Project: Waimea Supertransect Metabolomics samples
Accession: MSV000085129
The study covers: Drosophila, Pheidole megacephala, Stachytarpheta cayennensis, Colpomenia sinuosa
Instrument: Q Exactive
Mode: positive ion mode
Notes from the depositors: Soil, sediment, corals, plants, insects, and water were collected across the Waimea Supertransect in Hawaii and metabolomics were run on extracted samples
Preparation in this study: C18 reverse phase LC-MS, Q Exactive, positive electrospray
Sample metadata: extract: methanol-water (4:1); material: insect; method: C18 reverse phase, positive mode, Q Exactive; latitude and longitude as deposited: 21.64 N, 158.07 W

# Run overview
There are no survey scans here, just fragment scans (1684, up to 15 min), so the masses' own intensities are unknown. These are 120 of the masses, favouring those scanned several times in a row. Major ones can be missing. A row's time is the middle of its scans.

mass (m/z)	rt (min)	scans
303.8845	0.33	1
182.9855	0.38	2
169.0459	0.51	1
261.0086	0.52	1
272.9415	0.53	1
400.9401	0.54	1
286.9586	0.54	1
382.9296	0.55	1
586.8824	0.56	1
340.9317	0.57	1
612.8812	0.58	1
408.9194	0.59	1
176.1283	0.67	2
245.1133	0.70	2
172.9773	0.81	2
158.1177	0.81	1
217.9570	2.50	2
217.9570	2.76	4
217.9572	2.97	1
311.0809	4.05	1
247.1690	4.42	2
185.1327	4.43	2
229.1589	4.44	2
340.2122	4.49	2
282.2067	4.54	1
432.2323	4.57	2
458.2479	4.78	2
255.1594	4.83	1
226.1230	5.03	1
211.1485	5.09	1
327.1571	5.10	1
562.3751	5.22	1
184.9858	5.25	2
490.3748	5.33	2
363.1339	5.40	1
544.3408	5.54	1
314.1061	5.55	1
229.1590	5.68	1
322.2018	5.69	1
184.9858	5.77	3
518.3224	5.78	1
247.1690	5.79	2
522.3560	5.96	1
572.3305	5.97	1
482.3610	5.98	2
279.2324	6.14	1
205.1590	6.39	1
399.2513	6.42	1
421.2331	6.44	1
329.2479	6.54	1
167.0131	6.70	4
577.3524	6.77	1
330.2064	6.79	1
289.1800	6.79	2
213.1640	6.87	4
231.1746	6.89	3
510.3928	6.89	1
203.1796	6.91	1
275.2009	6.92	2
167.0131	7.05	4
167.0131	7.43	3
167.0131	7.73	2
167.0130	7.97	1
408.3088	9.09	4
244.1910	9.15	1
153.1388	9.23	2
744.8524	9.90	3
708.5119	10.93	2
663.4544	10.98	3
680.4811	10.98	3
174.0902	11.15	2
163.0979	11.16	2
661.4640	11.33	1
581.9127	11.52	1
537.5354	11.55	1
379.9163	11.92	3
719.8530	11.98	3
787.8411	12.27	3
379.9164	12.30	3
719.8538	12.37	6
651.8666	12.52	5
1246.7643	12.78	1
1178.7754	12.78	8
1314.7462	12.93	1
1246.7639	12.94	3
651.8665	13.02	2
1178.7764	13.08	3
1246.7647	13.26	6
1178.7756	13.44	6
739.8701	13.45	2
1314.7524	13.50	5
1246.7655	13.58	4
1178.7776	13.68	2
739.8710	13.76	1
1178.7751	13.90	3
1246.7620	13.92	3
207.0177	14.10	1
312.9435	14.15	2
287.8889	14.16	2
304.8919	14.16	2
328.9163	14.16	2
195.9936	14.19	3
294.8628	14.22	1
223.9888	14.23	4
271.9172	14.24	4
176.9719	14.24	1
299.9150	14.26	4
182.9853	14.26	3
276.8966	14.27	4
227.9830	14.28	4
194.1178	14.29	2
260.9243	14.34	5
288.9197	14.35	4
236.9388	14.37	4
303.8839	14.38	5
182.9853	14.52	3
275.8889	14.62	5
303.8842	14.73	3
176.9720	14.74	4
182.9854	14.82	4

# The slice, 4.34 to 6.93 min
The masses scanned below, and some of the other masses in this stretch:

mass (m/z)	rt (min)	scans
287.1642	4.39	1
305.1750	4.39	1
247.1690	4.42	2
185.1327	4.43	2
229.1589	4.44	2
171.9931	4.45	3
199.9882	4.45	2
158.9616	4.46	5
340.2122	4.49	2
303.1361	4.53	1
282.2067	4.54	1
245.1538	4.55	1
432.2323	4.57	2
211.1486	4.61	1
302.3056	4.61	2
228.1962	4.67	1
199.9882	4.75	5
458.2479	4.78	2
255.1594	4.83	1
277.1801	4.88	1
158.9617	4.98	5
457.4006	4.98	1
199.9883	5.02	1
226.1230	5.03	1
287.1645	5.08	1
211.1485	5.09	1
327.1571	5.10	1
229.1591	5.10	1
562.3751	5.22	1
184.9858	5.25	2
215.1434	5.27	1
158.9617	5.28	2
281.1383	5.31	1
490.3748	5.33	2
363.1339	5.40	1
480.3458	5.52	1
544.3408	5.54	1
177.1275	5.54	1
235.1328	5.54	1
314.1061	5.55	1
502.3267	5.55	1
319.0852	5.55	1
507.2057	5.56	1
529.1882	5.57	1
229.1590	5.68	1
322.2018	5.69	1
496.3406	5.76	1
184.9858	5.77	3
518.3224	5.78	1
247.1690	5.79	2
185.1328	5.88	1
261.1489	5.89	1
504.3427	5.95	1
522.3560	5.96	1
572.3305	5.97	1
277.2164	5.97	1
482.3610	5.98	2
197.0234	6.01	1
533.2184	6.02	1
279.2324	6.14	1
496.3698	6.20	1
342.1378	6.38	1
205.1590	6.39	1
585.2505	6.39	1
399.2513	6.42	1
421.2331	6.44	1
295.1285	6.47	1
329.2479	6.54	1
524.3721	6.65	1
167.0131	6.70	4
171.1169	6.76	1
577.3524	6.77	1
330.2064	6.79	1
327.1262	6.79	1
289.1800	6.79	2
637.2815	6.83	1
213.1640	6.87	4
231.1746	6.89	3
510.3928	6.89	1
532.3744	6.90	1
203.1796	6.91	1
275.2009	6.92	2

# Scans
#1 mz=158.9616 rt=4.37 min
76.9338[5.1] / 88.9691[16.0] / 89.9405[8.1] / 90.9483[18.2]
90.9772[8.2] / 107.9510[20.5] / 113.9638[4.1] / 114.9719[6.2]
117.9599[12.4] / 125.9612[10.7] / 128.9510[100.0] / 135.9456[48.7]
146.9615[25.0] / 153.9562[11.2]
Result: Reads as salt cluster ion. Confidence 0.80.

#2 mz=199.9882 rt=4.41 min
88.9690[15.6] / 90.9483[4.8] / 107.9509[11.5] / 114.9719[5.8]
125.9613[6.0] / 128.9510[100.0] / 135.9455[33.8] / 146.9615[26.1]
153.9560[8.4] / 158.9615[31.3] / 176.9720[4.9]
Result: Reads as inorganic or metal-containing ion. Confidence 0.80.

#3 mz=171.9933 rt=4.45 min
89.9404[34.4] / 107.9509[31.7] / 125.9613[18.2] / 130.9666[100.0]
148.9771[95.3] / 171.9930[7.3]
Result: Reads as inorganic or metal-containing ion. Confidence 0.80.

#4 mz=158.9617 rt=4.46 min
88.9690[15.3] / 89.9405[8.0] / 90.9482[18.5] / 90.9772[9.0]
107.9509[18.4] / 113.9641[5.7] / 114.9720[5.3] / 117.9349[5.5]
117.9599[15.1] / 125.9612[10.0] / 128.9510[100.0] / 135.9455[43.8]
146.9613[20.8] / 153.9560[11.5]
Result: Reads as salt cluster ion. Confidence 0.80.

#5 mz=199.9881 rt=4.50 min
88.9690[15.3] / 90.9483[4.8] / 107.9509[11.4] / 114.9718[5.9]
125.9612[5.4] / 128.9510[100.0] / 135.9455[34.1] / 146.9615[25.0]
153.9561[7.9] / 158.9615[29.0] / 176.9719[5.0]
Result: Reads as inorganic or metal-containing ion. Confidence 0.80.

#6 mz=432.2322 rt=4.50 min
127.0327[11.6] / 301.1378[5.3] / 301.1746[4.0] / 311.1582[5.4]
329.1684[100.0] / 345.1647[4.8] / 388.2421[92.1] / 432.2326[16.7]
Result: Ion formula probably C23H34N3O3S+. Confidence 0.76.
Fragment ions:
- 432.2326 = C23H34N3O3S+ precursor
- 388.2421 = C22H34N3OS+ (CO2 lost)
- 345.1647 = C19H25N2O2S+ (C4H9NO lost)
- 329.1684 = C19H25N2OS+
- 311.1582 = C19H23N2S+
- 301.1746 = C18H25N2S+
- 301.1378 = C17H21N2OS+
- 127.0327 = C5H7N2S+

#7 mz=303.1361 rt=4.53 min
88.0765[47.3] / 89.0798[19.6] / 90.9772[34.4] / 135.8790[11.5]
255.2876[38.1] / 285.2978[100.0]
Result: Ion formula probably C16H24KO3+. This ion alone may not settle the call.

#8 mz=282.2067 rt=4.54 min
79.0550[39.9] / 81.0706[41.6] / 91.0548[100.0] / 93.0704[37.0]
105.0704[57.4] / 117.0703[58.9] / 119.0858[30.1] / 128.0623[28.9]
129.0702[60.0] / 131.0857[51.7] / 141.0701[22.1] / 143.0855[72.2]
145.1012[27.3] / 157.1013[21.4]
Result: Ion C16H28NO3+, likely [M+NH4]+ of C16H24O3; structure open. Confidence 0.70.
Fragment ions:
- 145.1012 = C11H13+
- 143.0855 = C11H11+
- 141.0701 = C11H9+
- 131.0857 = C10H11+
- 129.0702 = C10H9+
- 128.0623 = C10H8+•
- 119.0858 = C9H11+
- 117.0703 = C9H9+
- 105.0704 = C8H9+
- 93.0704 = C7H9+
- 91.0548 = C7H7+
- 81.0706 = C6H9+
- 79.0550 = C6H7+

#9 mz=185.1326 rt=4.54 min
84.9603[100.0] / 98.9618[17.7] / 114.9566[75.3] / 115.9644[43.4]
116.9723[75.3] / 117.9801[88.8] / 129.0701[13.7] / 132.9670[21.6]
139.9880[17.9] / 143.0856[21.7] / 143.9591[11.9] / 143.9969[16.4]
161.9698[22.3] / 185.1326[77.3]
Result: Composition C14H17+; not identified further. Possibly formed in the source. Some main peaks are unassigned, so the spectrum may be mixed.

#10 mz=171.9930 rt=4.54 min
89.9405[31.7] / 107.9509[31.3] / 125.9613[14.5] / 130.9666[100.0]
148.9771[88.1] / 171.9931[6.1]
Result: Reads as inorganic or metal-containing ion. Confidence 0.80.

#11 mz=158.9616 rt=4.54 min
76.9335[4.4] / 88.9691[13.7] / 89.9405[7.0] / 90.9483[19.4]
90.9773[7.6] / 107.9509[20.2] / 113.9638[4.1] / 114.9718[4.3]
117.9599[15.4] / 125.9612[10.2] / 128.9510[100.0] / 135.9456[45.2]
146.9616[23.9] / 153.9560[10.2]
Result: Reads as salt cluster ion. Confidence 0.80.

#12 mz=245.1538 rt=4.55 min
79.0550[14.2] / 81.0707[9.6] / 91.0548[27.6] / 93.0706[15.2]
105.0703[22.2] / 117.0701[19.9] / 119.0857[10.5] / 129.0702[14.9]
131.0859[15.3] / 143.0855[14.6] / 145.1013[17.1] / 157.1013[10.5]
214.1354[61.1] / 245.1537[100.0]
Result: Composition C16H21O2+; not identified further. Confidence 0.98.
Fragment ions:
- 245.1537 = C16H21O2+ precursor
- 214.1354 = C15H18O+•
- 157.1013 = C12H13+ (C4H8O2 lost)
- 145.1013 = C11H13+
- 143.0855 = C11H11+
- 131.0859 = C10H11+
- 129.0702 = C10H9+
- 119.0857 = C9H11+
- 117.0701 = C9H9+
- 105.0703 = C8H9+
- 93.0706 = C7H9+
- 91.0548 = C7H7+
- 81.0707 = C6H9+
- 79.0550 = C6H7+

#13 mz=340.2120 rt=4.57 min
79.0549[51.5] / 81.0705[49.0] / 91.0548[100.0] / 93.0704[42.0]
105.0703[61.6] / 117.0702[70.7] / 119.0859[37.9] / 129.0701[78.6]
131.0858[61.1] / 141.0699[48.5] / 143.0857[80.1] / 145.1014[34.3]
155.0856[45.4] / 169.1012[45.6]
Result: Ion C18H30NO5+, likely [M+NH4]+ of C18H26O5; structure open. Confidence 0.95.
Fragment ions:
- 169.1012 = C13H13+
- 155.0856 = C12H11+
- 145.1014 = C11H13+
- 143.0857 = C11H11+
- 141.0699 = C11H9+
- 131.0858 = C10H11+
- 129.0701 = C10H9+
- 119.0859 = C9H11+
- 117.0702 = C9H9+
- 105.0703 = C8H9+
- 93.0704 = C7H9+
- 91.0548 = C7H7+
- 81.0705 = C6H9+
- 79.0549 = C6H7+

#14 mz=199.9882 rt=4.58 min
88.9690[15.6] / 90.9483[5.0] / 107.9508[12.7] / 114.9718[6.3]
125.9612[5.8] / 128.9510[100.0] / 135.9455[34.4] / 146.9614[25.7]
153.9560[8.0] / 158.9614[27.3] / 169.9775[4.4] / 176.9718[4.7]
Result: Reads as inorganic or metal-containing ion. Confidence 0.80.

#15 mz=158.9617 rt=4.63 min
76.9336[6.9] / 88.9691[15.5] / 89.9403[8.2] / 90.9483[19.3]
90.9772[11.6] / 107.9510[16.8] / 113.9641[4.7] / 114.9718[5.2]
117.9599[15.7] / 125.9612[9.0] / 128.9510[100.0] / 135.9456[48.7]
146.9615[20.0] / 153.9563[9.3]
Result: Reads as salt cluster ion. Confidence 0.80.

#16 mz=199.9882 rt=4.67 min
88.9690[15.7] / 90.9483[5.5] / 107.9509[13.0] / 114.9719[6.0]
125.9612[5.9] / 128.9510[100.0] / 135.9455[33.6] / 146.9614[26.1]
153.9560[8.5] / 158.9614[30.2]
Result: Reads as inorganic or metal-containing ion. Confidence 0.80.

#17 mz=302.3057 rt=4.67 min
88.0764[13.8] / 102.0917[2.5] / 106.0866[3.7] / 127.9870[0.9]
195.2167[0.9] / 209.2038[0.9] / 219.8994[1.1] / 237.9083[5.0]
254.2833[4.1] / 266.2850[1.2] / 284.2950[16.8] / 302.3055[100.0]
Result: Composition C18H40NO2+; not identified further. Confidence 1.00.
Fragment ions:
- 302.3055 = C18H40NO2+ precursor
- 284.2950 = C18H38NO+ (H2O lost)
- 266.2850 = C18H36N+ (2 H2O lost)

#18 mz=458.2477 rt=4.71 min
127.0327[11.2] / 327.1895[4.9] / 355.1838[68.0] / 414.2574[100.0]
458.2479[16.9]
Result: Ranked ion formulas (unconfirmed): C25H36N3O3S+, score 0.68. The first would be C25H35N3O3S as [M+H]+. Assuming C25H36N3O3S+: fragment formulas: 414.2574 C24H36N3OS+, 355.1838 C21H27N2OS+, 327.1895 C20H27N2S+, 127.0327 C5H7N2S+.

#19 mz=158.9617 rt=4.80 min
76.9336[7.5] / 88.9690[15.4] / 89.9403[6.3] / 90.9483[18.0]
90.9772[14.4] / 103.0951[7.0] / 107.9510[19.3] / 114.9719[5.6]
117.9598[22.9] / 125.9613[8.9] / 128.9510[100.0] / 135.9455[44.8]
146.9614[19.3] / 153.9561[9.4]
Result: Reads as salt cluster ion. Confidence 0.80.

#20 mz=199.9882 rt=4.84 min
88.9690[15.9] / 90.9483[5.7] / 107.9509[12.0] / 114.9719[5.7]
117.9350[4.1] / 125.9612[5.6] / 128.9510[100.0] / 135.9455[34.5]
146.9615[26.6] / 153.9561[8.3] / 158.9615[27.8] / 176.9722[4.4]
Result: Reads as inorganic or metal-containing ion. Confidence 0.80.

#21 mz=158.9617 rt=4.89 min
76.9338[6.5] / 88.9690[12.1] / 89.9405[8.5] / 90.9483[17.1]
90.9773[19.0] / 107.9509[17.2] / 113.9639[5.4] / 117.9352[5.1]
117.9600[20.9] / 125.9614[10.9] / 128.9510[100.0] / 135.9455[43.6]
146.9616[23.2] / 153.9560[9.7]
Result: Reads as salt cluster ion. Confidence 0.80.

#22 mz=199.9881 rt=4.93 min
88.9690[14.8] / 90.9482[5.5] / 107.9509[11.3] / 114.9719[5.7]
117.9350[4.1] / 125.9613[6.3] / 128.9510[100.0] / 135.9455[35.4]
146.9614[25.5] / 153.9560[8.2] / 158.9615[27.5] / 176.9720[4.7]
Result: Reads as inorganic or metal-containing ion. Confidence 0.80.

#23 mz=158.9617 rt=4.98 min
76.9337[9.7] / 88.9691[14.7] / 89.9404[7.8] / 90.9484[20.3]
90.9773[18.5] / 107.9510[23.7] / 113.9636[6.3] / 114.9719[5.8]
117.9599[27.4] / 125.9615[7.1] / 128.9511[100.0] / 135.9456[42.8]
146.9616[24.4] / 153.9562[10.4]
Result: Reads as salt cluster ion. Confidence 0.80.

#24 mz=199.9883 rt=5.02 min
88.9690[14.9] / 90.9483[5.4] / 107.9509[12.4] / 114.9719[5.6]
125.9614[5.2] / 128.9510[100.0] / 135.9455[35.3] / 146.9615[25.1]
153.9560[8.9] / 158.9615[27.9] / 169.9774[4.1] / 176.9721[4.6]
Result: Reads as inorganic or metal-containing ion. Confidence 0.80.

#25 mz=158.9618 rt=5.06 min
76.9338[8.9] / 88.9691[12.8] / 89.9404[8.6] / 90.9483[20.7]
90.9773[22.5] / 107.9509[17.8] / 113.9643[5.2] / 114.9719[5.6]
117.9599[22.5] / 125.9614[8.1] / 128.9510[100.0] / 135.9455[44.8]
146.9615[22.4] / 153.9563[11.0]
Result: Reads as salt cluster ion. Confidence 0.80.

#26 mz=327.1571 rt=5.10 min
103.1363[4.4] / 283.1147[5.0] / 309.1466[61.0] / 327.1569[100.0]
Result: Composition C18H24NaO4+; not identified further. This ion alone may not settle the call. Confidence 0.97.
Fragment ions:
- 327.1569 = C18H24NaO4+ precursor
- 309.1466 = C18H22NaO3+ (H2O lost)

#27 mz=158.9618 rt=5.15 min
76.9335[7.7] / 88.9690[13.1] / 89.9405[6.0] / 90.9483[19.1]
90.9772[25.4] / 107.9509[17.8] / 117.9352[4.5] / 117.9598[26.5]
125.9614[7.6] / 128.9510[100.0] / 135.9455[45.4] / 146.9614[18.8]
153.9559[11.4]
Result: Reads as salt cluster ion. Confidence 0.80.

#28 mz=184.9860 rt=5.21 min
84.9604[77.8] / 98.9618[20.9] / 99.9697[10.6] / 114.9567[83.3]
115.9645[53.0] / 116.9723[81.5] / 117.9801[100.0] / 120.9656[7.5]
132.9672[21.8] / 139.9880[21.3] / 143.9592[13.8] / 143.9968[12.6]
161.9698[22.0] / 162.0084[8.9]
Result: Reads as inorganic or metal-containing ion. Confidence 0.80.

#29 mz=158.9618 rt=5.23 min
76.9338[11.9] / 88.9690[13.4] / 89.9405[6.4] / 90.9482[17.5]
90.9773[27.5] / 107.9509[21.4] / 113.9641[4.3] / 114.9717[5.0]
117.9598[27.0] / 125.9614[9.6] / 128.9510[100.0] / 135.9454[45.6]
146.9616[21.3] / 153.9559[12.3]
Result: Reads as salt cluster ion. Confidence 0.80.

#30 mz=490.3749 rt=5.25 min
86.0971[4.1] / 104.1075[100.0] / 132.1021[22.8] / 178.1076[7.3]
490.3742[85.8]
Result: Likely LDGCC 16:0, CCCCCCCCCCCCCCCC(=O)OCC(O)COC(OCC[N+](C)(C)C)C(=O)[O-] or a close isomer (C26H51NO7, [M+H]+). Confidence 0.83.
Fragment ions:
- 490.3742 = C26H52NO7+ precursor
- 178.1076 = C7H16NO4+
- 132.1021 = C6H14NO2+
- 104.1075 = C5H14NO+
- 86.0971 = C5H12N+

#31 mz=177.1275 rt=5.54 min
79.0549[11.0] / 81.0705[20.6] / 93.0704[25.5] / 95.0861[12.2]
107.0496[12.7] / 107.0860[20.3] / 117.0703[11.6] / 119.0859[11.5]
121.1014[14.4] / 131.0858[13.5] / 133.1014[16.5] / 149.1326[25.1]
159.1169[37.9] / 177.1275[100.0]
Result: Composition C12H17O+; not identified further. Confidence 1.00.
Fragment ions:
- 177.1275 = C12H17O+ precursor
- 159.1169 = C12H15+ (H2O lost)
- 149.1326 = C11H17+ (CO lost)
- 133.1014 = C10H13+ (C2H4O lost)
- 131.0858 = C10H11+ (C2H6O lost)
- 121.1014 = C9H13+ (C3H4O lost)
- 119.0859 = C9H11+ (C3H6O lost)
- 117.0703 = C9H9+ (C3H8O lost)
- 107.0860 = C8H11+ (C4H6O lost)
- 107.0496 = C7H7O+ (C5H10 lost)
- 95.0861 = C7H11+ (C5H6O lost)
- 93.0704 = C7H9+ (C5H8O lost)
- 81.0705 = C6H9+ (C6H8O lost)
- 79.0549 = C6H7+ (C6H10O lost)

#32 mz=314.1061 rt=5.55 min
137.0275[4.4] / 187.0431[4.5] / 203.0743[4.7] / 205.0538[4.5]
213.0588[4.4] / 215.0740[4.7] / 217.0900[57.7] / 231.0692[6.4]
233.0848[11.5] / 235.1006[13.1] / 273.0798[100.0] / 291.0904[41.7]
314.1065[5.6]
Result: Reads as metal adduct ion. Confidence 0.70.

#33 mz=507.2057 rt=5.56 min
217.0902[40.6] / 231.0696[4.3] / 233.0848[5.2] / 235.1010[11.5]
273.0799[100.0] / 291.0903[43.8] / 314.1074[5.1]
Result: Ranked ion formulas (unconfirmed): C26H35O8S+, score 0.48.

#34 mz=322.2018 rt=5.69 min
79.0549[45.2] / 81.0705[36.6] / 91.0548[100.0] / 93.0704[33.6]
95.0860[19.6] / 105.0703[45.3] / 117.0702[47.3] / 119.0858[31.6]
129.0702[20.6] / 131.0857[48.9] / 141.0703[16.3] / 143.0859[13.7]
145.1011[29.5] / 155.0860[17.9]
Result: Composition C18H28NO4+; not identified further. Confidence 0.99.
Fragment ions:
- 155.0860 = C12H11+
- 145.1011 = C11H13+
- 143.0859 = C11H11+
- 141.0703 = C11H9+
- 131.0857 = C10H11+
- 129.0702 = C10H9+
- 119.0858 = C9H11+
- 117.0702 = C9H9+
- 105.0703 = C8H9+
- 95.0860 = C7H11+
- 93.0704 = C7H9+
- 91.0548 = C7H7+
- 81.0705 = C6H9+
- 79.0549 = C6H7+

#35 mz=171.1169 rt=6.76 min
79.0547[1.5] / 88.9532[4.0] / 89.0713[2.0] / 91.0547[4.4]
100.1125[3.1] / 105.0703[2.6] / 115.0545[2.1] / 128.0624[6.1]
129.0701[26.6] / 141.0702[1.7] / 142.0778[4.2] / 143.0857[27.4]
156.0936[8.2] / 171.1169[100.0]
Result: Composition C13H15+; not identified further. Confidence 0.99.
Fragment ions:
- 171.1169 = C13H15+ precursor
- 156.0936 = C12H12+•
- 143.0857 = C11H11+ (C2H4 lost)
- 142.0778 = C11H10+•
- 141.0702 = C11H9+ (C2H6 lost)
- 129.0701 = C10H9+ (C3H6 lost)
- 128.0624 = C10H8+•
- 115.0545 = C9H7+ (C4H8 lost)
- 105.0703 = C8H9+ (C5H6 lost)
- 91.0547 = C7H7+ (C6H8 lost)
- 79.0547 = C6H7+ (C7H8 lost)

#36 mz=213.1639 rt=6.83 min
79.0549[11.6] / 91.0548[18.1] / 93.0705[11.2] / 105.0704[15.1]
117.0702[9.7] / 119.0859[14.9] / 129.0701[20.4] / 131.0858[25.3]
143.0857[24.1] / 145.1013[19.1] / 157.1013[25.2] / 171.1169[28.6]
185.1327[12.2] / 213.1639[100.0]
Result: Composition C16H21+; not identified further. Confidence 1.00.
Fragment ions:
- 213.1639 = C16H21+ precursor
- 185.1327 = C14H17+ (C2H4 lost)
- 171.1169 = C13H15+ (C3H6 lost)
- 157.1013 = C12H13+ (C4H8 lost)
- 145.1013 = C11H13+ (C5H8 lost)
- 143.0857 = C11H11+ (C5H10 lost)
- 131.0858 = C10H11+ (C6H10 lost)
- 129.0701 = C10H9+ (C6H12 lost)
- 119.0859 = C9H11+ (C7H10 lost)
- 117.0702 = C9H9+ (C7H12 lost)
- 105.0704 = C8H9+
- 93.0705 = C7H9+
- 91.0548 = C7H7+
- 79.0549 = C6H7+

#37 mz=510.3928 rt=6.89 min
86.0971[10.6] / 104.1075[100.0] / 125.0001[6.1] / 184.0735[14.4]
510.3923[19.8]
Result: Probably LPC O-18:0, C26H56NO6P, as [M+H]+. Confidence 0.77.
Fragment ions:
- 510.3923 = C26H57NO6P+ precursor
- 184.0735 = C5H15NO4P+
- 125.0001 = C2H6O4P+
- 104.1075 = C5H14NO+
- 86.0971 = C5H12N+

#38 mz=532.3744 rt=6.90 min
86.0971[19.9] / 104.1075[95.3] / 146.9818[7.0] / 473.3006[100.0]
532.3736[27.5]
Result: Elutes with scan 37, and the two masses fit one molecule, C26H56NO6P, as [M+H]+ there and [M+Na]+ here. [M+Na]+ of LPC O-18:0, C26H56NO6P; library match, given at the level the spectrum supports.
Fragment ions:
- 532.3736 = C26H56NNaO6P+ precursor
- 473.3006 = C23H47NaO6P+ (C3H9N lost)
- 146.9818 = C2H5NaO4P+
- 104.1075 = C5H14NO+
- 86.0971 = C5H12N+

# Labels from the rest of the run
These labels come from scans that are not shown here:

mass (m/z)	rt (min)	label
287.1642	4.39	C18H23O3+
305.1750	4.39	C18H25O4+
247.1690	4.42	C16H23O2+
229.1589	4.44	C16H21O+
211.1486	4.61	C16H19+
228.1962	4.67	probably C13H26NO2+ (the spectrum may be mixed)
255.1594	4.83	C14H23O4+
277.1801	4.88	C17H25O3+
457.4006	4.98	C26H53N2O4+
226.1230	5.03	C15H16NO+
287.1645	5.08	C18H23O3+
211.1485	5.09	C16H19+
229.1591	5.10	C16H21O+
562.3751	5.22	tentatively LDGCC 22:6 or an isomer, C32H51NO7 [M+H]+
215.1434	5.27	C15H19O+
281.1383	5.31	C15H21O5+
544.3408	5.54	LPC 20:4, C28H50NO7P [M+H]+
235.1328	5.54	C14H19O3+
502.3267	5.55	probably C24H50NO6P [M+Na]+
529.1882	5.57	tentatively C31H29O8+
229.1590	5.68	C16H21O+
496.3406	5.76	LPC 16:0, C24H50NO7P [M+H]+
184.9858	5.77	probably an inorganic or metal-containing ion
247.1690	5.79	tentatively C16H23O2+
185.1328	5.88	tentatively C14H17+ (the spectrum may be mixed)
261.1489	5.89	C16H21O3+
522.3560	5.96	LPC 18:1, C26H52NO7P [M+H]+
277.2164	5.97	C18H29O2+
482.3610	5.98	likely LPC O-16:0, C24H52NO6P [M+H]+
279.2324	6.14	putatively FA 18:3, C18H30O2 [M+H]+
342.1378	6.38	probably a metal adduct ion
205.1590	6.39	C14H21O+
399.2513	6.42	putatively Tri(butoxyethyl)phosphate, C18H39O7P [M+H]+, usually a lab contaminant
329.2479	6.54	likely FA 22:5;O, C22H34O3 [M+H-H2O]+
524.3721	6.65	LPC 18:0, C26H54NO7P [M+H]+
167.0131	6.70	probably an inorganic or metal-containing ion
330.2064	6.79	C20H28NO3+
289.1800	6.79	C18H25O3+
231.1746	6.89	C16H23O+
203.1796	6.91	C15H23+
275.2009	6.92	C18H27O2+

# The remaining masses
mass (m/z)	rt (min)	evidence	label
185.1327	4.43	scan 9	probably C14H17+ (the spectrum may be mixed)
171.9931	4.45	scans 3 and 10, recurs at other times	probably an inorganic or metal-containing ion (perhaps background, or a peak's tail)
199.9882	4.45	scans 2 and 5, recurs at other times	probably an inorganic or metal-containing ion (perhaps background, or a peak's tail)
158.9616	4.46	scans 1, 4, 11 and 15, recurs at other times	probably a salt cluster ion (perhaps background, or a peak's tail)
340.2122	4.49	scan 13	probably C18H26O5 [M+NH4]+
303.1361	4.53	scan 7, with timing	probably [M+K]+ of the molecule that gives 282.2067 (C16H24O3)
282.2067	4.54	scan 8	probably C16H24O3 [M+NH4]+
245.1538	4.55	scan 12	C16H21O2+
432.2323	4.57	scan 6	tentatively C23H34N3O3S+
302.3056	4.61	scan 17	C18H40NO2+
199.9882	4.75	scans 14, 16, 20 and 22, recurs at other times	probably an inorganic or metal-containing ion (perhaps background, or a peak's tail)
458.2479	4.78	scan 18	unknown
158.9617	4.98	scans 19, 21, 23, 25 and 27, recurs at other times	probably a salt cluster ion (perhaps background, or a peak's tail)
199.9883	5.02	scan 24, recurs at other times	probably an inorganic or metal-containing ion (perhaps background, or a peak's tail)
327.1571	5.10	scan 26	probably C18H24NaO4+
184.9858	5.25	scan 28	probably an inorganic or metal-containing ion
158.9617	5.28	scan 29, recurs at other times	probably a salt cluster ion (perhaps background, or a peak's tail)
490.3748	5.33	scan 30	likely LDGCC 16:0 or an isomer, C26H51NO7 [M+H]+
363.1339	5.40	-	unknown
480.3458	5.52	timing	probably [M+H]+ of the molecule that gives 502.3267 (C24H50NO6P)
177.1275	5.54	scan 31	C12H17O+
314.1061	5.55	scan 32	probably a metal adduct ion
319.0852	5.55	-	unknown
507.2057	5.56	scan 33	unknown
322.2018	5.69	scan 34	C18H28NO4+
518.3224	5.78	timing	probably [M+Na]+ of the molecule that gives 496.3406 (LPC 16:0)
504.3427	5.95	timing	probably [M+Na]+ of the molecule that gives 482.3610 (likely LPC O-16:0)
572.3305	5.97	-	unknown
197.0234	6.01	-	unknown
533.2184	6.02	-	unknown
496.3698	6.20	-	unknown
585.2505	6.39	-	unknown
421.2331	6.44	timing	probably [M+Na]+ of the molecule that gives 399.2513 (putatively Tri(butoxyethyl)phosphate), usually a lab contaminant
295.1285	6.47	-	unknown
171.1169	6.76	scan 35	C13H15+
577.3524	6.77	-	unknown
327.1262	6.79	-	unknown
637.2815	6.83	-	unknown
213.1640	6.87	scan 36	C16H21+
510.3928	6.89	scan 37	likely LPC O-18:0, C26H56NO6P [M+H]+
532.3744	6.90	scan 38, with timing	probably [M+Na]+ of the molecule that gives 510.3928 (likely LPC O-18:0)

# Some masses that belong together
- At 4.54 min, 2 masses probably come from one molecule, C16H24O3: 282.2067 [M+NH4]+ and 303.1361 [M+K]+.
- At 5.55 min, 2 masses probably come from one molecule, C24H50NO6P: 502.3267 [M+Na]+ and 480.3458 [M+H]+.
- At 5.76 min, 2 masses probably come from one molecule, LPC 16:0 (C24H50NO7P): 496.3406 [M+H]+ and 518.3224 [M+Na]+.
- At 5.98 min, 2 masses probably come from one molecule, likely LPC O-16:0 (C24H52NO6P): 482.3610 [M+H]+ and 504.3427 [M+Na]+.
- At 6.42 min, 2 masses probably come from one molecule, putatively Tri(butoxyethyl)phosphate (C18H39O7P), usually a lab contaminant: 399.2513 [M+H]+ and 421.2331 [M+Na]+.
- At 6.89 min, 2 masses probably come from one molecule, likely LPC O-18:0 (C26H56NO6P): 510.3928 [M+H]+ and 532.3744 [M+Na]+.